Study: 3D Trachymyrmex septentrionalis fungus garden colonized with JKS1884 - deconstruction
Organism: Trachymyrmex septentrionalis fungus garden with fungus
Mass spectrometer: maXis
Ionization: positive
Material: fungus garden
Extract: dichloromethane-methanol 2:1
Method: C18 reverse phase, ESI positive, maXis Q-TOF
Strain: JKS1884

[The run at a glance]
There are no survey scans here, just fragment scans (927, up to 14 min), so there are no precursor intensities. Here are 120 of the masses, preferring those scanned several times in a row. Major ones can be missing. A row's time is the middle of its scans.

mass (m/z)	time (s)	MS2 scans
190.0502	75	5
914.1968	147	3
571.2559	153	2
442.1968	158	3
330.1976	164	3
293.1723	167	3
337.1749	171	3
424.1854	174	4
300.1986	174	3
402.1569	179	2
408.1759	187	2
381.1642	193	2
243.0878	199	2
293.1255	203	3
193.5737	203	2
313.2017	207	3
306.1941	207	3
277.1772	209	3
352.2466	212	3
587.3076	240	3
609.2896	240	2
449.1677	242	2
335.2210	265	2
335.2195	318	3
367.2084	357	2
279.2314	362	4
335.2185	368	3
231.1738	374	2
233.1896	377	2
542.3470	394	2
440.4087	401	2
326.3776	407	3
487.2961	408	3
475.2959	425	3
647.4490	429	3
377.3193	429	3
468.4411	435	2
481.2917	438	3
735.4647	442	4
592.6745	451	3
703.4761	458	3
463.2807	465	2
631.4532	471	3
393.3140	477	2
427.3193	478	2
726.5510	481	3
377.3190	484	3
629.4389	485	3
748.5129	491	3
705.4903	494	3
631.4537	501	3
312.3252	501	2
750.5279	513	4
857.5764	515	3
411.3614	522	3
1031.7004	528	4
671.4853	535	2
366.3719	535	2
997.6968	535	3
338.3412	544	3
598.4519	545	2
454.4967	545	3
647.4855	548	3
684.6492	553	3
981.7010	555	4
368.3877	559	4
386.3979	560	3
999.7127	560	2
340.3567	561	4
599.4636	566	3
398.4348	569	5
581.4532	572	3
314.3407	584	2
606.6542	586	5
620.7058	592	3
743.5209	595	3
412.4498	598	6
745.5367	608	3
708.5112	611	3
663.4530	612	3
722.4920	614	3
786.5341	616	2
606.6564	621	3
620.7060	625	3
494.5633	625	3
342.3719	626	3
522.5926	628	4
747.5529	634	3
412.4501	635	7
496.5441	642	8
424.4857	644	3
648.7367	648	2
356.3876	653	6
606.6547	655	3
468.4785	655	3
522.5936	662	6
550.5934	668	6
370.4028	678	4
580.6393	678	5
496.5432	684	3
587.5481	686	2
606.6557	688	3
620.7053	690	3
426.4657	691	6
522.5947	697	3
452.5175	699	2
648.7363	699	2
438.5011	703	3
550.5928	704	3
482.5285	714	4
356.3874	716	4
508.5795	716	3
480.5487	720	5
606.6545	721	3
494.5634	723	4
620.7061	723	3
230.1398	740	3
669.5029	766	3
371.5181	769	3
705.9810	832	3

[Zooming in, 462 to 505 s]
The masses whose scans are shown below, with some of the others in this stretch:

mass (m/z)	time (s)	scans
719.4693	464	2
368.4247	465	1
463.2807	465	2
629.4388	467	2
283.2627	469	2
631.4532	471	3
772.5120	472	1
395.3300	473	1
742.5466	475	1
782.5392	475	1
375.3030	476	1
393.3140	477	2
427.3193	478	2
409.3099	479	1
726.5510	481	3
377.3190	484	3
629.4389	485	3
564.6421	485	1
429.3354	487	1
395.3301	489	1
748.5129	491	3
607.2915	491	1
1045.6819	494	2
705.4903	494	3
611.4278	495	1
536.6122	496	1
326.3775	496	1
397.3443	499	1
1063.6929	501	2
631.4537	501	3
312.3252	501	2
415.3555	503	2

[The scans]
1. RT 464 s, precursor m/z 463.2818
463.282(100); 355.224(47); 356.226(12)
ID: Ion C28H40NaO4+, likely [M+Na]+ of C28H40O4; structure open.
Peak assignments: m/z 355.224 C21H32NaO3+ | m/z 463.282 precursor
Possible structures for C28H40O4 [M+Na]+ (probability): Jiangxienone, CC(C)C(C)C=CC(C)C1CCC2C(=CC(=O)OC3(C)CCC=CC3=O)C(=O)CCC21C (48%) | not listed (52%)

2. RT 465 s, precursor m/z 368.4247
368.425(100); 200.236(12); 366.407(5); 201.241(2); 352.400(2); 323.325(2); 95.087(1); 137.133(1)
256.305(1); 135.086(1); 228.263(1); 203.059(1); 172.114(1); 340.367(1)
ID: Ion formula C25H54N+; adduct and structure open. A better scan would help confirm this.

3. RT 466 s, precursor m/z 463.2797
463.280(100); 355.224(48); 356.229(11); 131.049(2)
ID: Ion C28H40NaO4+, likely [M+Na]+ of C28H40O4; structure open.
Peak assignments: m/z 131.049 C9H7O+ | m/z 355.224 C21H32NaO3+ | m/z 463.280 precursor
Possible structures for C28H40O4 [M+Na]+ (probability): Jiangxienone, CC(C)C(C)C=CC(C)C1CCC2C(=CC(=O)OC3(C)CCC=CC3=O)C(=O)CCC21C (48%) | not listed (52%)

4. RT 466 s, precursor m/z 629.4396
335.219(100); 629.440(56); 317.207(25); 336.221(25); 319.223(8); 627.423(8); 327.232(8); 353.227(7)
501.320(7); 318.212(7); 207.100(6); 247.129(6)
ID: Ion C36H62NaO7+, likely [M+Na]+ of C36H62O7; structure open.
Peak assignments: m/z 207.100 C10H16NaO3+ | m/z 327.232 C22H31O2+ | m/z 335.219 C18H32NaO4+ | m/z 501.320 C28H46NaO6+ | m/z 629.440 precursor

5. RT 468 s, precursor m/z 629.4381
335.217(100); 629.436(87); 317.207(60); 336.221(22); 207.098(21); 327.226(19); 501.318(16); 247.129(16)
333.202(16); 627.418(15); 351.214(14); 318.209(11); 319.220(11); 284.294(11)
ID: Tentative composition C36H62NaO7+. The call may need more than this one scan.

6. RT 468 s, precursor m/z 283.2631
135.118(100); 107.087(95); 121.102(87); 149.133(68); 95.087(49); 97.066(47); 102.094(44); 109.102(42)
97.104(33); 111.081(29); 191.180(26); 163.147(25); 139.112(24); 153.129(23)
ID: Probably FA 18:1, C18H34O2, as [M+H]+.
Peak assignments: m/z 107.087 C8H11+ | m/z 109.102 C8H13+ | m/z 111.081 C7H11O+ | m/z 121.102 C9H13+ | m/z 135.118 C10H15+ | m/z 139.112 C9H15O+ | m/z 149.133 C11H17+

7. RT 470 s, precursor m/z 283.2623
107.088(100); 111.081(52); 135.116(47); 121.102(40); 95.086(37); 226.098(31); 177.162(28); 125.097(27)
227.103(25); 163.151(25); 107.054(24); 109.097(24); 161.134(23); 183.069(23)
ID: Ion formula C18H35O2+; adduct and structure open. Some main peaks are unassigned, so the spectrum may be mixed.

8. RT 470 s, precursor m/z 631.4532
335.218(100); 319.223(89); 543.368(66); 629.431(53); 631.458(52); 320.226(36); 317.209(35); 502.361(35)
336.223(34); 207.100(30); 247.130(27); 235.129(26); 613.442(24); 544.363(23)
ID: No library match. Formula: undetermined.

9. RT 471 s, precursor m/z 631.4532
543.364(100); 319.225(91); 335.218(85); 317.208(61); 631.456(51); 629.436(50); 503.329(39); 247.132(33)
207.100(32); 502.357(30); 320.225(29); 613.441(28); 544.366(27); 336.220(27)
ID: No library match. Formula: undetermined.

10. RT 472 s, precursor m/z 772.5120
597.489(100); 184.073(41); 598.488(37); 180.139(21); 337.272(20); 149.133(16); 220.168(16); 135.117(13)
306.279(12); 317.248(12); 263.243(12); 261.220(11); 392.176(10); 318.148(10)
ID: Probably PS 35:3, C41H74NO10P, as [M+H]+.
Peak assignments: m/z 135.117 C10H15+ | m/z 149.133 C11H17+ | m/z 180.139 C11H18NO+ | m/z 184.073 C5H15NO4P+ | m/z 306.279 C20H36NO+ | m/z 317.248 C21H33O2+ | m/z 392.176 C21H29O5P+•

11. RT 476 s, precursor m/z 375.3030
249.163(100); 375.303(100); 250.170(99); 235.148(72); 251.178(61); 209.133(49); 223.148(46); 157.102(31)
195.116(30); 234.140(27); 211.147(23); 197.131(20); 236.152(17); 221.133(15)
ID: Tentative composition C28H39+. A better scan would help confirm this.
Peak assignments: m/z 157.102 C12H13+ | m/z 209.133 C16H17+ | m/z 211.147 C16H19+ | m/z 221.133 C17H17+ | m/z 223.148 C17H19+ | m/z 234.140 C18H18+• | m/z 235.148 C18H19+ | m/z 249.163 C19H21+ | m/z 375.303 precursor

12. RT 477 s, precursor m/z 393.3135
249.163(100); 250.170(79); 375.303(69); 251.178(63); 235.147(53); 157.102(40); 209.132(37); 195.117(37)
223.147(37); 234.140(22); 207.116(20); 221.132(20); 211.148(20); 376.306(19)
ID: Tentative composition C28H41O+.
Peak assignments: m/z 157.102 C12H13+ | m/z 195.117 C15H15+ | m/z 207.116 C16H15+ | m/z 209.132 C16H17+ | m/z 211.148 C16H19+ | m/z 221.132 C17H17+ | m/z 234.140 C18H18+• | m/z 235.147 C18H19+ | m/z 249.163 C19H21+

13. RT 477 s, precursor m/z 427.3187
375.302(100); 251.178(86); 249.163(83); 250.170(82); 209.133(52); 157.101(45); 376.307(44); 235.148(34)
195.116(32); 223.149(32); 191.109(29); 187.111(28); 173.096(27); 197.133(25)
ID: Ion formula C28H43O3+; adduct and structure open. A better scan would help confirm this.

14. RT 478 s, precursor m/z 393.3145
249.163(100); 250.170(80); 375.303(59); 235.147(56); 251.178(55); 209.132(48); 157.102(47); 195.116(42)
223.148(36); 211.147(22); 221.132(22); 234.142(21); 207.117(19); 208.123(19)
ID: Tentative composition C28H41O+.
Peak assignments: m/z 157.102 C12H13+ | m/z 207.117 C16H15+ | m/z 209.132 C16H17+ | m/z 221.132 C17H17+ | m/z 223.148 C17H19+ | m/z 234.142 C18H18+• | m/z 235.147 C18H19+ | m/z 249.163 C19H21+ | m/z 375.303 C28H39+ (H2O lost)

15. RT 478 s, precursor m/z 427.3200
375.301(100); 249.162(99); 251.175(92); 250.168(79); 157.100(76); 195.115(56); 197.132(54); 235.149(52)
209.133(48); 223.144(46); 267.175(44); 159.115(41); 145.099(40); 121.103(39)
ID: Ion formula C28H43O3+; adduct and structure open. A better scan would help confirm this. Some main peaks are unassigned, so the spectrum may be mixed.

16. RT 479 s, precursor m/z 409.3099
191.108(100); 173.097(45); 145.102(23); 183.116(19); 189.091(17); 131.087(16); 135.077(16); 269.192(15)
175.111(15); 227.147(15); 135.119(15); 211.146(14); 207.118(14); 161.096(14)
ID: Tentative composition C28H41O2+. A better scan would help confirm this.
Peak assignments: m/z 145.102 C11H13+ | m/z 161.096 C11H13O+ | m/z 173.097 C12H13O+ | m/z 183.116 C14H15+ | m/z 189.091 C12H13O2+ | m/z 191.108 C12H15O2+ | m/z 207.118 C16H15+ | m/z 269.192 C19H25O+

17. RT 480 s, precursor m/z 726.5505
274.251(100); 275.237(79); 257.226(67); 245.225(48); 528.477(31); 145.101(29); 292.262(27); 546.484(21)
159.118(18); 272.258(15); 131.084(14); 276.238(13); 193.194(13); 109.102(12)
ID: Ion C41H76NO9+, likely [M+H]+ of C41H75NO9; structure open. Class: Sphingolipids.
Peak assignments: m/z 109.102 C8H13+ | m/z 145.101 C11H13+ | m/z 159.118 C12H15+ | m/z 257.226 C19H29+ | m/z 272.258 C16H34NO2+ | m/z 275.237 C19H31O+ | m/z 292.262 C19H34NO+ | m/z 528.477 C35H62NO2+

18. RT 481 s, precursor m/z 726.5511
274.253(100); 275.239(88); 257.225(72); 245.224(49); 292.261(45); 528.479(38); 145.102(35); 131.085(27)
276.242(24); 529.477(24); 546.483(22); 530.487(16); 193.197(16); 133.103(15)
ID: Ion C41H76NO9+, likely [M+H]+ of C41H75NO9; structure open. Class: Sphingolipids.
Peak assignments: m/z 131.085 C10H11+ | m/z 145.102 C11H13+ | m/z 257.225 C19H29+ | m/z 274.253 C19H32N+ | m/z 528.479 C35H62NO2+ | m/z 529.477 C39H61+ | m/z 530.487 C39H62+• | m/z 546.483 C39H62O+•

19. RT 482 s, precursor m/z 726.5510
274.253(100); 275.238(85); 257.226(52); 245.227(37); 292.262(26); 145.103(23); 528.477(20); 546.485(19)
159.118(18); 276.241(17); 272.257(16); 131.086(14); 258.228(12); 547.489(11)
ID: Ion C41H76NO9+, likely [M+H]+ of C41H75NO9; structure open. Class: Sphingolipids.
Peak assignments: m/z 131.086 C10H11+ | m/z 159.118 C12H15+ | m/z 245.227 C18H29+ | m/z 257.226 C19H29+ | m/z 274.253 C19H32N+ | m/z 275.238 C19H31O+ | m/z 528.477 C35H62NO2+ | m/z 547.489 C39H63O+

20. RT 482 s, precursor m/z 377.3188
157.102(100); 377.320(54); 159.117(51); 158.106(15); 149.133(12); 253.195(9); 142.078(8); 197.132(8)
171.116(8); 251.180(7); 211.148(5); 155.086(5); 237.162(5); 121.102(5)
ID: Tentative composition C28H41+.
Peak assignments: m/z 121.102 C9H13+ | m/z 149.133 C11H17+ | m/z 155.086 C12H11+ | m/z 157.102 C12H13+ | m/z 159.117 C12H15+ | m/z 197.132 C15H17+ | m/z 211.148 C16H19+ | m/z 251.180 C19H23+ | m/z 253.195 C19H25+ | m/z 377.320 precursor

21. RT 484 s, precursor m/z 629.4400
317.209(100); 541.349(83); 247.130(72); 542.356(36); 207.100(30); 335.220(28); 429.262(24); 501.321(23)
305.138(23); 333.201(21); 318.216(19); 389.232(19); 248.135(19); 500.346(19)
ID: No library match. Formula: undetermined.

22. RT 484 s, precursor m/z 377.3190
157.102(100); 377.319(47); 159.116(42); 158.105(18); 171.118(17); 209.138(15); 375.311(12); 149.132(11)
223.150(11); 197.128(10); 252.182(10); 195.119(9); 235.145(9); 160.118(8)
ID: Ion formula C28H41+; adduct and structure open. A better scan would help confirm this.
Peak assignments: m/z 149.132 C11H17+ | m/z 157.102 C12H13+ | m/z 171.118 C13H15+ | m/z 223.150 C17H19+ | m/z 377.319 precursor

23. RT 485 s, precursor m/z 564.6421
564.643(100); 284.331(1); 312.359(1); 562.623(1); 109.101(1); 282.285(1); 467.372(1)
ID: Tentative composition C39H82N+. A better scan would help confirm this.

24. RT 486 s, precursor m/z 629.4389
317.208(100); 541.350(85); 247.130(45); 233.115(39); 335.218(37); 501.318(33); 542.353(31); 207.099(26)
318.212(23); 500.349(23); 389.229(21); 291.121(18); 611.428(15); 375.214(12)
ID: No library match. Candidate ion formulas, none certain: C36H62NaO7+ 0.25.

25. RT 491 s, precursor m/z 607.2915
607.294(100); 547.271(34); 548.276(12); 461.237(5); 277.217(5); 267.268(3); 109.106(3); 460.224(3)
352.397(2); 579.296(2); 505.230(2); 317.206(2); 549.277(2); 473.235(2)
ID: Tentative composition C36H39N4O5+.
Peak assignments: m/z 277.217 C18H29O2+ | m/z 460.224 C27H30N3O4+ | m/z 547.271 C34H35N4O3+ (C2H4O2 lost) | m/z 579.296 C35H39N4O4+ (CO lost) | m/z 607.294 precursor

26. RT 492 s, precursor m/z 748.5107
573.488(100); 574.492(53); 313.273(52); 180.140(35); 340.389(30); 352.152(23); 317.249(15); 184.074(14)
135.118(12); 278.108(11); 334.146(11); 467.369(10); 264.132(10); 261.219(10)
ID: Ion C39H75NO10P+, likely [M+H]+ of C39H74NO10P; structure open. A better scan would help confirm this.
Peak assignments: m/z 135.118 C10H15+ | m/z 184.074 C5H15NO4P+ | m/z 278.108 C15H19O3P+• | m/z 313.273 C19H37O3+ | m/z 317.249 C21H33O2+ | m/z 352.152 C14H27NO7P+ | m/z 573.488 C37H65O4+

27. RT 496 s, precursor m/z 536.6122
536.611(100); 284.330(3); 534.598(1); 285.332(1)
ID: Ion formula C37H78N+; adduct and structure open. A better scan would help confirm this.

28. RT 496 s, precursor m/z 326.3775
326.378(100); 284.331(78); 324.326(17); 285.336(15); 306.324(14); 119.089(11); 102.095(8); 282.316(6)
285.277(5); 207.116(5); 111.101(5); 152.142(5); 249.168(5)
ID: Ion formula C22H48N+; adduct and structure open.
Peak assignments: m/z 282.316 C19H40N+ (C3H8 lost) | m/z 284.331 C19H42N+ (C3H6 lost) | m/z 326.378 precursor

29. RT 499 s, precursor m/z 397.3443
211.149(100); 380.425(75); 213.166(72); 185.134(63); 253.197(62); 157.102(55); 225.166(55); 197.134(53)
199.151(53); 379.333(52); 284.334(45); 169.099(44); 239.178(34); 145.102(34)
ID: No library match. Formula: undetermined. Small ions: 145.102 C11H13+.

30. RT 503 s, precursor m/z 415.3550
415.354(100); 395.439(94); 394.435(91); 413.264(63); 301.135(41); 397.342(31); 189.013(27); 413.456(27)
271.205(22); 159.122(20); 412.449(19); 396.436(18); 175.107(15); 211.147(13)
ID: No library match. Formula: undetermined.

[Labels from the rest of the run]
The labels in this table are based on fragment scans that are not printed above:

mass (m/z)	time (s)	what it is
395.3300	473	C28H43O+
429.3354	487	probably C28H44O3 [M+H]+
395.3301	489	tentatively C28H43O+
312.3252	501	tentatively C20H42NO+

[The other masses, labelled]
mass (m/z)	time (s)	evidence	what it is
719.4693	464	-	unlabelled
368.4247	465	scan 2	probably C25H54N+
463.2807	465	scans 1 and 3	probably C28H40O4 [M+Na]+
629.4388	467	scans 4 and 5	probably C36H62O7 [M+Na]+
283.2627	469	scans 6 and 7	likely FA 18:1, C18H34O2 [M+H]+
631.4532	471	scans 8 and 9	unlabelled
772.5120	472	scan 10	likely PS 35:3, C41H74NO10P [M+H]+
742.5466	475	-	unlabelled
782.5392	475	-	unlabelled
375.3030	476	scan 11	tentatively C28H39+
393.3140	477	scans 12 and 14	tentatively C28H41O+
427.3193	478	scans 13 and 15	probably C28H43O3+
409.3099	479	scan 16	tentatively C28H41O2+
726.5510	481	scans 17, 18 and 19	probably C41H75NO9 [M+H]+
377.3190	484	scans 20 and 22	tentatively C28H41+
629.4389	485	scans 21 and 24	unlabelled
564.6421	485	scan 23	tentatively C39H82N+
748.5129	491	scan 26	probably C39H74NO10P [M+H]+
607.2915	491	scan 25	tentatively C36H39N4O5+
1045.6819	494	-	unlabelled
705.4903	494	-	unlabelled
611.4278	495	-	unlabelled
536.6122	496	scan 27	probably C37H78N+
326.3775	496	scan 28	C22H48N+
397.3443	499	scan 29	unlabelled
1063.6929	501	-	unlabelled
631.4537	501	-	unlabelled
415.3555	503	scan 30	unlabelled